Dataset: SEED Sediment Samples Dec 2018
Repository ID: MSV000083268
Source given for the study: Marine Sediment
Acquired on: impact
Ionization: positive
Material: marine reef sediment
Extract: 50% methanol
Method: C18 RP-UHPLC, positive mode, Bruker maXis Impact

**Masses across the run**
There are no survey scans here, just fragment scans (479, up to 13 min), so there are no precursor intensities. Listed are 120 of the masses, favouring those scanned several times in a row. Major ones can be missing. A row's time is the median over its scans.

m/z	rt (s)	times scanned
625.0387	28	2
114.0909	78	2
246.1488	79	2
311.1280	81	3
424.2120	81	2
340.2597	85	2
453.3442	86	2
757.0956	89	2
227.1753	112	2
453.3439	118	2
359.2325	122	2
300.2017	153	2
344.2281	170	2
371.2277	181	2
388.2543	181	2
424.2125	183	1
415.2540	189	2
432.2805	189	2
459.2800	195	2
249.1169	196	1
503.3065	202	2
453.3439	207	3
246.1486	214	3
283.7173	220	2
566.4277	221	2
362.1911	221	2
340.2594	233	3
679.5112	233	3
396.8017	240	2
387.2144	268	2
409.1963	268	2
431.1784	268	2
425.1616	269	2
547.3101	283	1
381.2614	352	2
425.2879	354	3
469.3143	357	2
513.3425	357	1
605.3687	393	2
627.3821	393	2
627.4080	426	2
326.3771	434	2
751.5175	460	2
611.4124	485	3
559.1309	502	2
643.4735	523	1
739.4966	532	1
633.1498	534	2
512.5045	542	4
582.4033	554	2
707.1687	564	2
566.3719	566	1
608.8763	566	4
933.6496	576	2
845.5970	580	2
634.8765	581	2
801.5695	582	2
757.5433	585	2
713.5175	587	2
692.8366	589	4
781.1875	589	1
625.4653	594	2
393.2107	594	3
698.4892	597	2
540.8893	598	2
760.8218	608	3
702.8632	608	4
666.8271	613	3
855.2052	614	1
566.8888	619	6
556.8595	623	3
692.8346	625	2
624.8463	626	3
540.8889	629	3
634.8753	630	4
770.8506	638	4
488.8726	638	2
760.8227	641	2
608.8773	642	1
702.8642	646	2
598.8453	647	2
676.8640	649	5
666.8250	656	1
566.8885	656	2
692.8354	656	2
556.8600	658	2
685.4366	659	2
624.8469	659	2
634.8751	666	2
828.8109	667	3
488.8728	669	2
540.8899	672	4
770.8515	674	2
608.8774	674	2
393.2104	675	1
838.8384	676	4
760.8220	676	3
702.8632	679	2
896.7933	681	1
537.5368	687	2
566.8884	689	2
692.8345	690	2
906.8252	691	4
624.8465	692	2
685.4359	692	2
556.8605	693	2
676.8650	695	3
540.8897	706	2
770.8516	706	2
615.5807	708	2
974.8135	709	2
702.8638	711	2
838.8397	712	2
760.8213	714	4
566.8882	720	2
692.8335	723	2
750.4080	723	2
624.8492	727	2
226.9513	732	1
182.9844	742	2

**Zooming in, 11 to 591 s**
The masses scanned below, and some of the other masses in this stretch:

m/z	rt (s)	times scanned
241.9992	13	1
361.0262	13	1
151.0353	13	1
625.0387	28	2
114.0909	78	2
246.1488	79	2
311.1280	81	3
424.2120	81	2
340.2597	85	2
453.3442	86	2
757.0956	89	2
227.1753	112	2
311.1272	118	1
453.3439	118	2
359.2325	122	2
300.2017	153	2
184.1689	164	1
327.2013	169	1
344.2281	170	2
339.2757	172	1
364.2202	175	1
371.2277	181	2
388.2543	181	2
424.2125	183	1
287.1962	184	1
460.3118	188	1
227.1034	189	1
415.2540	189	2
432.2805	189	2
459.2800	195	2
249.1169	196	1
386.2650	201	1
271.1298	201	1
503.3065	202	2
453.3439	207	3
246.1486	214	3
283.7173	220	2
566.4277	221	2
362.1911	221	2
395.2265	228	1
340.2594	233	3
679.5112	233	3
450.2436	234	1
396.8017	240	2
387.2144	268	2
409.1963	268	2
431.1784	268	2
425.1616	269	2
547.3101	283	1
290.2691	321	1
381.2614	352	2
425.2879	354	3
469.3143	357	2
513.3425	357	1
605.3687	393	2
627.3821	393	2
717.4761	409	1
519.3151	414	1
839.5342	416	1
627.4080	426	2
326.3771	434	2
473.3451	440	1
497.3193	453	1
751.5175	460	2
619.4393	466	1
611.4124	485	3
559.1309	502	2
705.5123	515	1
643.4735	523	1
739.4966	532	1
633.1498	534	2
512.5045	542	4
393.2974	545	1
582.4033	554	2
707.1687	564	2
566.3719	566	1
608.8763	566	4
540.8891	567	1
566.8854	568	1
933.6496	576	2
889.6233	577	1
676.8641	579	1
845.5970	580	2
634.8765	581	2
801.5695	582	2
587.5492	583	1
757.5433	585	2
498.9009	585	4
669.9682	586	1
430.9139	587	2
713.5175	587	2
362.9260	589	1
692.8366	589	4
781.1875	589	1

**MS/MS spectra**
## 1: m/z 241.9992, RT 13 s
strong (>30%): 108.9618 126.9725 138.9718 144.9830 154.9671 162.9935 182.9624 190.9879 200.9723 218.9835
Reads as inorganic or metal-containing ion. Confidence 0.80.

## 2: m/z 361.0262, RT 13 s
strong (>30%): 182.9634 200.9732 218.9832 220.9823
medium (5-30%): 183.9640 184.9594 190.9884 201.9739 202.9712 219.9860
Reads as inorganic or metal-containing ion. Confidence 0.80.

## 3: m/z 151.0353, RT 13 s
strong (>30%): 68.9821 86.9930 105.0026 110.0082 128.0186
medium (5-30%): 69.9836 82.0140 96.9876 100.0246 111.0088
Likely magnesium adduct ion: MgC5H7N2O2+. Confidence 0.53.

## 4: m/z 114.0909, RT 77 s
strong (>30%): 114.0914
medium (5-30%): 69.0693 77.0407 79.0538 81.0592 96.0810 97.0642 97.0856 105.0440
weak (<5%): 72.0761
C6H12NO+; most likely C6H11NO as [M+H]+. No structure assigned. A better scan would help confirm this. Confidence 0.82.
Structure candidates for C6H11NO [M+H]+, most likely first: Caprolactam, OC1=NCCCCC1: 0.17 | Cyclohexanone oxime, ON=C1CCCCC1: 0.06 | 6-aminobicyclo[3.1.0]hexan-2-ol, NC1C2CCC(O)C12: 0.03 | none of these: 0.74
Peak assignments: 69.0693: C5H9+ (loss of CH3NO) | 79.0538: C6H7+ (loss of H2O + NH3) | 96.0810: C6H10N+ (loss of H2O) | 97.0642: C6H9O+ (loss of NH3) | 114.0914: precursor

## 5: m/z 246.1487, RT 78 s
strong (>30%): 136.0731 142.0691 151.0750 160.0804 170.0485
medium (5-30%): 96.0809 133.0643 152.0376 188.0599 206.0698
No confident formula. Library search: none.

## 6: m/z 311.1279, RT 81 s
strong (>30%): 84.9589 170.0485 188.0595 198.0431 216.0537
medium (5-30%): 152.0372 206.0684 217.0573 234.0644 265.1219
Likely calcium adduct ion: CaC13H23N2O4+. Confidence 0.59.

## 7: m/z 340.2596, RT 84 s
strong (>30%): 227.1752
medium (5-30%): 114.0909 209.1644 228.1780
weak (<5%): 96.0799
Best ion formula, uncertain: C18H34N3O3+. Confidence 0.66.
Structure candidates for C18H33N3O3 [M+H]+, most likely first: O=C1CCCCCNC(=O)CCCCCNC(=O)CCCCCN1: 0.45 | none of these: 0.55
Peak assignments: 96.0799: C6H10N+ | 114.0909: C6H12NO+ | 209.1644: C12H21N2O+ | 227.1752: C12H23N2O2+

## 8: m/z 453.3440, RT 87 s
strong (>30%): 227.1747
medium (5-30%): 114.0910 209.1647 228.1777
Best ion formula, uncertain: C24H45N4O4+. Confidence 0.74.
Peak assignments: 114.0910: C6H12NO+ | 209.1647: C12H21N2O+ | 227.1747: C12H23N2O2+

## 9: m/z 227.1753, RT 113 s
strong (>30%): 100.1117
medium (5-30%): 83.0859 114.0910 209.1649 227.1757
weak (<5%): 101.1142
Ion formula C12H23N2O2+; adduct and structure open. Confidence 1.00.
Peak assignments: 83.0859: C6H11+ | 100.1117: C6H14N+ | 114.0910: C6H12NO+ | 209.1649: C12H21N2O+ (loss of H2O) | 227.1757: precursor

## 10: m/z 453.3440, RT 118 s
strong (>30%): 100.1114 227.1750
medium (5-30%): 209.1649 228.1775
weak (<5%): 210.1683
Ion formula C24H45N4O4+; adduct and structure open. Confidence 0.91.
Peak assignments: 100.1114: C6H14N+ | 209.1649: C12H21N2O+ | 227.1750: C12H23N2O2+

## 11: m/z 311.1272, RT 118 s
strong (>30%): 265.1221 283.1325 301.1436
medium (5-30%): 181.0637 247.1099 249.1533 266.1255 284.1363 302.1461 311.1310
Best ion formula, uncertain: C19H19O4+. Confidence 0.88.
Peak assignments: 181.0637: C13H9O+ | 265.1221: C18H17O2+ (loss of CH2O2) | 283.1325: C18H19O3+ (loss of CO) | 311.1310: precursor

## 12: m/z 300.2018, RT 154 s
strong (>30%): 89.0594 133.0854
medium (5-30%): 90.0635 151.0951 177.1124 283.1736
Hexaethylene glycol, OCCOCCOCCOCCOCCOCCO; C12H26O7, [M+NH4]+. No standard was run. Confidence 0.93. Class: Organooxygen compounds.
Structure candidates for C12H26O7 [M+NH4]+, most likely first: Hexaethylene glycol, OCCOCCOCCOCCOCCOCCO: 0.93 | none of these: 0.07
Peak assignments: 89.0594: C4H9O2+ | 133.0854: C6H13O3+

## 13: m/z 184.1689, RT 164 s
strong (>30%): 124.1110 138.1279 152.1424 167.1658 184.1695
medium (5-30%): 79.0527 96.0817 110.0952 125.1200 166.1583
C11H22NO+; most likely C11H21NO as [M+H]+. No structure assigned. Confidence 0.86.
Peak assignments: 124.1110: C8H14N+ (loss of C3H8O) | 138.1279: C9H16N+ (loss of C2H6O) | 152.1424: C10H18N+ (loss of CH4O) | 166.1583: C11H20N+ (loss of H2O) | 184.1695: precursor

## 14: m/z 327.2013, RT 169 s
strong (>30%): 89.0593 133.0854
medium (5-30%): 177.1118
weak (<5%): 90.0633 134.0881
heptaethylene glycol, OCCOCCOCCOCCOCCOCCOCCO; C14H30O8, [M+H]+. No standard was run. Confidence 0.95. Class: Organooxygen compounds.
Structure candidates for C14H30O8 [M+H]+, most likely first: heptaethylene glycol, OCCOCCOCCOCCOCCOCCOCCO: 0.95 | none of these: 0.05
Peak assignments: 89.0593: C4H9O2+ | 133.0854: C6H13O3+ | 177.1118: C8H17O4+

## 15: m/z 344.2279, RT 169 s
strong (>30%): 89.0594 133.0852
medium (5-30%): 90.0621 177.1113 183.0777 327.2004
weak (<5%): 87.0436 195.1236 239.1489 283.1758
Elutes with scan 14, and the two masses fit one molecule, C14H30O8, as [M+H]+ there and [M+NH4]+ here. [M+NH4]+ of C14H30O8. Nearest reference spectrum heptaethylene glycol, OCCOCCOCCOCCOCCOCCOCCO; the fit is partial, so an isomer is as likely. Class: Organic oxygen compounds / Organooxygen compounds.
Peak assignments: 87.0436: C4H7O2+ | 89.0594: C4H9O2+ | 133.0852: C6H13O3+

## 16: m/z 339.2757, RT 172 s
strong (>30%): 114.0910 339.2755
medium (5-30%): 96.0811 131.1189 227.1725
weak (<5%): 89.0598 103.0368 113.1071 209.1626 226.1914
Best ion formula, uncertain: C18H35N4O2+. Confidence 0.89.
Peak assignments: 96.0811: C6H10N+ | 113.1071: C6H13N2+ | 114.0910: C6H12NO+ | 226.1914: C12H24N3O+ | 339.2755: precursor

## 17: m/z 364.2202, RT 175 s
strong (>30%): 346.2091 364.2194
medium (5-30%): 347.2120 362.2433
Best ion formula, uncertain: C17H31N3NaO4+. Confidence 0.62.
Peak assignments: 346.2091: C17H29N3NaO3+ (loss of H2O) | 364.2194: precursor

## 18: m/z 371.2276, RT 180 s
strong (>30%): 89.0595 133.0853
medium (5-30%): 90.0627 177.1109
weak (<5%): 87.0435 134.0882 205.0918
Octaethylene glycol, OCCOCCOCCOCCOCCOCCOCCOCCO; C16H34O9, [M+H]+. No standard was run. Confidence 0.91. Class: Organooxygen compounds.
Structure candidates for C16H34O9 [M+H]+, most likely first: Octaethylene glycol, OCCOCCOCCOCCOCCOCCOCCOCCO: 0.91 | none of these: 0.09
Peak assignments: 89.0595: C4H9O2+ | 133.0853: C6H13O3+

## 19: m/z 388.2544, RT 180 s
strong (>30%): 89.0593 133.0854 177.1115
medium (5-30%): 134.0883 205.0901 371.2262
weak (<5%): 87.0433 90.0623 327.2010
Appears at about the same time as scan 18, and together they fit one molecule, C16H34O9, as [M+H]+ there and [M+NH4]+ here. Likely Octaethylene glycol, OCCOCCOCCOCCOCCOCCOCCOCCO (C16H34O9, [M+NH4]+). Confidence 0.89. Class: Organooxygen compounds.
Structure candidates for C16H34O9 [M+NH4]+, most likely first: Octaethylene glycol, OCCOCCOCCOCCOCCOCCOCCOCCO: 0.89 | none of these: 0.11
Peak assignments: 87.0433: C4H7O2+ | 89.0593: C4H9O2+ | 133.0854: C6H13O3+ | 177.1115: C8H17O4+ | 327.2010: C14H31O8+ (loss of C2H7NO) | 371.2262: C16H35O9+ (loss of NH3)

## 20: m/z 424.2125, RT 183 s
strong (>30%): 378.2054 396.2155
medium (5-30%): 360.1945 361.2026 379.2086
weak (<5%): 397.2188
Best ion formula, uncertain: C25H30NO5+. Confidence 0.63.
Peak assignments: 360.1945: C24H26NO2+ (loss of CH2O2 + H2O) | 378.2054: C24H28NO3+ (loss of CH2O2) | 396.2155: C24H30NO4+ (loss of CO)

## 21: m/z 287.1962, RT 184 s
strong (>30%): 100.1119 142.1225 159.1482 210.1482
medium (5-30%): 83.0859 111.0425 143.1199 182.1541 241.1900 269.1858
C14H27N2O4+; most likely C14H26N2O4 as [M+H]+. No structure assigned. Confidence 1.00. Class: Fatty Acyls.
Structure candidates for C14H26N2O4 [M+H]+, most likely first: CC(=O)NCCCCCCNC(=O)CCCCC(=O)O (in silico): 0.23 | none of these: 0.77
Peak assignments: 83.0859: C6H11+ | 100.1119: C6H14N+ | 142.1225: C8H16NO+ | 159.1482: C8H19N2O+ | 182.1541: C11H20NO+ | 210.1482: C12H20NO2+ (loss of C2H7NO2) | 241.1900: C13H25N2O2+ (loss of CH2O2) | 269.1858: C14H25N2O3+ (loss of H2O)

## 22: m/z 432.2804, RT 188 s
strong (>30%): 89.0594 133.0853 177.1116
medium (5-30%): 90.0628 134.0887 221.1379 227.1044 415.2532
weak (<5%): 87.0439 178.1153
Likely Nonaethylene glycol, OCCOCCOCCOCCOCCOCCOCCOCCOCCO (C18H38O10, [M+NH4]+). Confidence 0.87. Class: Organooxygen compounds.
Structure candidates for C18H38O10 [M+NH4]+, most likely first: Nonaethylene glycol, OCCOCCOCCOCCOCCOCCOCCOCCOCCO: 0.87 | none of these: 0.13
Peak assignments: 87.0439: C4H7O2+ | 89.0594: C4H9O2+ | 133.0853: C6H13O3+ | 177.1116: C8H17O4+ | 221.1379: C10H21O5+ | 415.2532: C18H39O10+ (loss of NH3)

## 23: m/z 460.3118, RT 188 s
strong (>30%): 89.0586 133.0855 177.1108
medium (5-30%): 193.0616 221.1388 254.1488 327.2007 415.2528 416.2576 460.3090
[M+NH4]+ of C20H42O10; best candidate, uncertain: PEG-10EO, CCOCCOCCOCCOCCOCCOCCOCCOCCOCCO. Confidence 0.54. Class: Organooxygen compounds.
Structure candidates for C20H42O10 [M+NH4]+, most likely first: PEG-10EO, CCOCCOCCOCCOCCOCCOCCOCCOCCOCCO: 0.54 | none of these: 0.46
Peak assignments: 89.0586: C4H9O2+ | 133.0855: C6H13O3+ | 221.1388: C10H21O5+ | 327.2007: C14H31O8+ | 415.2528: C18H39O10+ (loss of C2H7N) | 460.3090: precursor

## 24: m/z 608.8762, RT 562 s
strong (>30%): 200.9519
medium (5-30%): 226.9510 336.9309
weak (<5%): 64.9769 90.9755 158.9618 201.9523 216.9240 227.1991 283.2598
Reads as inorganic or metal-containing ion. Confidence 0.80.

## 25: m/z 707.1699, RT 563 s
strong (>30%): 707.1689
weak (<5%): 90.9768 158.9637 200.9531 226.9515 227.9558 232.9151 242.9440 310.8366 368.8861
Reads as siloxane background ion. A better scan would help confirm this. Confidence 0.90.

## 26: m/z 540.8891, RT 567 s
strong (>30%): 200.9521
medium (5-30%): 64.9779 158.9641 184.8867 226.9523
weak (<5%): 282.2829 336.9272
Reads as inorganic or metal-containing ion. Confidence 0.80.

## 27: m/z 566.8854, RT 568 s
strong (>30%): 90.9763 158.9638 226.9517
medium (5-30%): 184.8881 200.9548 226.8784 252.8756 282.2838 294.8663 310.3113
Reads as salt cluster ion. Confidence 0.80.

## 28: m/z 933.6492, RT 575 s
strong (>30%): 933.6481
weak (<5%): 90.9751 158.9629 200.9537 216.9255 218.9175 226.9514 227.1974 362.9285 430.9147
Best ion formula, uncertain: C48H94NaO15+. This ion alone may not settle the call.

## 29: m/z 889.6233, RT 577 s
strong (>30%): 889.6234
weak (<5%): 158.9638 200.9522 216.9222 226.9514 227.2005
Best ion formula, uncertain: C46H90NaO14+. A better scan would help confirm this.

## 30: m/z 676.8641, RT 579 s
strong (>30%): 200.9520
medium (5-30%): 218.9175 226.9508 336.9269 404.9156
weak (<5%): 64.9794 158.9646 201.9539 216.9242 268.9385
Reads as inorganic or metal-containing ion. Confidence 0.80.

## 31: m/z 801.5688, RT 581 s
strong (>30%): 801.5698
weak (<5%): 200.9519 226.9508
Best ion formula, uncertain: C42H82NaO12+. This ion alone may not settle the call.

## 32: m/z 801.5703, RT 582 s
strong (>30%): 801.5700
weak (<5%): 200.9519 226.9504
Best ion formula, uncertain: C42H82NaO12+. This ion alone may not settle the call.

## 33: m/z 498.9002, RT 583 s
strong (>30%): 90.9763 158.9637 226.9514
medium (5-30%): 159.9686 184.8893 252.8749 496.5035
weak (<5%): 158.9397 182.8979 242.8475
Reads as salt cluster ion. Confidence 0.96.

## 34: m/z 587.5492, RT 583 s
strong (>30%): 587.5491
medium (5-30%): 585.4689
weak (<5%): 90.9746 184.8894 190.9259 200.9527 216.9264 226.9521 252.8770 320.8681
Reads as inorganic or metal-containing ion. Confidence 0.80.

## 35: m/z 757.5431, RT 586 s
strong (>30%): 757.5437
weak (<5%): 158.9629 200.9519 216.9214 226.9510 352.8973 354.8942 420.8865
Best ion formula, uncertain: C40H78NaO11+. This ion alone may not settle the call.

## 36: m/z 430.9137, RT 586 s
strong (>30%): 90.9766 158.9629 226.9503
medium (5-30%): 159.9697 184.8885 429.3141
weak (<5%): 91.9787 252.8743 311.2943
Reads as salt cluster ion. Confidence 0.84.

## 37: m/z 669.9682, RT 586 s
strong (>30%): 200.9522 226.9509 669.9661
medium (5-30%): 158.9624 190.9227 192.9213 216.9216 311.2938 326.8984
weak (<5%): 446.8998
Reads as inorganic or metal-containing ion. Confidence 0.65.

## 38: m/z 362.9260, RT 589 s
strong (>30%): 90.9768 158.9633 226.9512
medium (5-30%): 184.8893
Reads as salt cluster ion. Confidence 0.80.

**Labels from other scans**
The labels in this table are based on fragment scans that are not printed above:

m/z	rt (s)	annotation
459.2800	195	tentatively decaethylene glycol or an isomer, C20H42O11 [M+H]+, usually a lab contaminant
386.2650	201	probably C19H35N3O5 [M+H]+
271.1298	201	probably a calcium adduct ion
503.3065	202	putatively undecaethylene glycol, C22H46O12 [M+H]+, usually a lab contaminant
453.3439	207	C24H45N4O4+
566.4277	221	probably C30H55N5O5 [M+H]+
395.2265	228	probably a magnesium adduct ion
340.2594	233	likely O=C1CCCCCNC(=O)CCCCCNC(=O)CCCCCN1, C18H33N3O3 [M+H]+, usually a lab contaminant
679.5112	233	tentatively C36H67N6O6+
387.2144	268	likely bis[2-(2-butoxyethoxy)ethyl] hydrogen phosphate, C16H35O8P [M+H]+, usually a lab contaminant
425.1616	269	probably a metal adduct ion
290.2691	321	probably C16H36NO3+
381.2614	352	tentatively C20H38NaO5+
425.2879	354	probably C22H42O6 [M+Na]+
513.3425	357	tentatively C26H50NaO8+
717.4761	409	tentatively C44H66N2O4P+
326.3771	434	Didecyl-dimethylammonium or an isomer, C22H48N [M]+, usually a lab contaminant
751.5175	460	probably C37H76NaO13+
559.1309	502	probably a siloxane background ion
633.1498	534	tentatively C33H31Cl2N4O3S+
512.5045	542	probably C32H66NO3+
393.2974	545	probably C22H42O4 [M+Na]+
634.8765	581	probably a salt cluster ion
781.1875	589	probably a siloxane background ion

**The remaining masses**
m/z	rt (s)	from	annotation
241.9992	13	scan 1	probably an inorganic or metal-containing ion
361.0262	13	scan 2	probably an inorganic or metal-containing ion
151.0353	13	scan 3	probably a magnesium adduct ion
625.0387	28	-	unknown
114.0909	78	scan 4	probably C6H11NO [M+H]+
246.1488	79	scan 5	unknown
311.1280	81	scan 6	probably a calcium adduct ion
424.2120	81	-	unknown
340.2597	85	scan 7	tentatively C18H34N3O3+
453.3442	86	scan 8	tentatively C24H45N4O4+
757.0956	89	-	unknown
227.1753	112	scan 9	C12H23N2O2+
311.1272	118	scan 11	tentatively C19H19O4+
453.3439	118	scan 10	C24H45N4O4+
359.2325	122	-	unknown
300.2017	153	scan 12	Hexaethylene glycol, C12H26O7 [M+NH4]+, usually a lab contaminant
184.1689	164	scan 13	probably C11H21NO [M+H]+
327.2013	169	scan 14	heptaethylene glycol, C14H30O8 [M+H]+, usually a lab contaminant
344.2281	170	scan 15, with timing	probably [M+NH4]+ of the molecule that gives 327.2013 (heptaethylene glycol), usually a lab contaminant
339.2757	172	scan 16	tentatively C18H35N4O2+
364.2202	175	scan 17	tentatively C17H31N3NaO4+
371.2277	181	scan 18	Octaethylene glycol, C16H34O9 [M+H]+, usually a lab contaminant
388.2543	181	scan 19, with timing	probably [M+NH4]+ of the molecule that gives 371.2277 (Octaethylene glycol), usually a lab contaminant
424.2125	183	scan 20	tentatively C25H30NO5+
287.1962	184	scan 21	probably C14H26N2O4 [M+H]+
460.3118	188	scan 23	tentatively PEG-10EO, C20H42O10 [M+NH4]+, usually a lab contaminant
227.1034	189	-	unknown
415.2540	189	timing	probably [M+H]+ of the molecule that gives 432.2805 (likely Nonaethylene glycol), usually a lab contaminant
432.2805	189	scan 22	likely Nonaethylene glycol, C18H38O10 [M+NH4]+, usually a lab contaminant
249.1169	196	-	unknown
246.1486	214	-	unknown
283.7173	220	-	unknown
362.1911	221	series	probably an ethoxylated polymer, one of a series with steps of C2H4O
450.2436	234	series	probably an ethoxylated polymer, one of a series with steps of C2H4O
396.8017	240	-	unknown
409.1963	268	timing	probably [M+Na]+ of the molecule that gives 387.2144 (C16H35O8P), usually a lab contaminant
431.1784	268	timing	probably [M+2Na-H]+ of the molecule that gives 387.2144 (C16H35O8P), usually a lab contaminant
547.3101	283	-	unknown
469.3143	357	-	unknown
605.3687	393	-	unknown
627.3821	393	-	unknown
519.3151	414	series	probably an ethoxylated polymer, one of a series with steps of C2H4O
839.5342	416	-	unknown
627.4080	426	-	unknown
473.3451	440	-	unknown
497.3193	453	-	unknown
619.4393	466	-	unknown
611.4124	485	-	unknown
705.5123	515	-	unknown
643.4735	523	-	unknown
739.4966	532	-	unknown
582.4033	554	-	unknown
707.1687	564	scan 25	probably a siloxane background ion
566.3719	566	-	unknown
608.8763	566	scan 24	probably an inorganic or metal-containing ion
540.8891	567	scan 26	probably an inorganic or metal-containing ion
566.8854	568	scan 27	probably a salt cluster ion
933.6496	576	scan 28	tentatively C48H94NaO15+
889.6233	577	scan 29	tentatively C46H90NaO14+
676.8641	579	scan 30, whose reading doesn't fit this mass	unknown
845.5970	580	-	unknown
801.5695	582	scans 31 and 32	tentatively C42H82NaO12+
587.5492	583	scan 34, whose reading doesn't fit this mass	unknown
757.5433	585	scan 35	tentatively C40H78NaO11+
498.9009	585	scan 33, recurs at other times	probably a salt cluster ion (perhaps background, or a peak's tail)
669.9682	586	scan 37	probably an inorganic or metal-containing ion
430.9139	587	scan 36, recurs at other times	probably a salt cluster ion (perhaps background, or a peak's tail)
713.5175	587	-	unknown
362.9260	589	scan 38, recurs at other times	probably a salt cluster ion (perhaps background, or a peak's tail)
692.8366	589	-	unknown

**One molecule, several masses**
- At 169 s, 2 masses probably come from one molecule, heptaethylene glycol (C14H30O8), usually a lab contaminant: 327.2013 [M+H]+ and 344.2281 [M+NH4]+.
- At 181 s, 2 masses probably come from one molecule, Octaethylene glycol (C16H34O9), usually a lab contaminant: 371.2277 [M+H]+ and 388.2543 [M+NH4]+.
- At 189 s, 2 masses probably come from one molecule, likely Nonaethylene glycol (C18H38O10), usually a lab contaminant: 432.2805 [M+NH4]+ and 415.2540 [M+H]+.
- At 268 s, 3 masses probably come from one molecule, likely bis[2-(2-butoxyethoxy)ethyl] hydrogen phosphate (C16H35O8P), usually a lab contaminant: 387.2144 [M+H]+, 409.1963 [M+Na]+ and 431.1784 [M+2Na-H]+.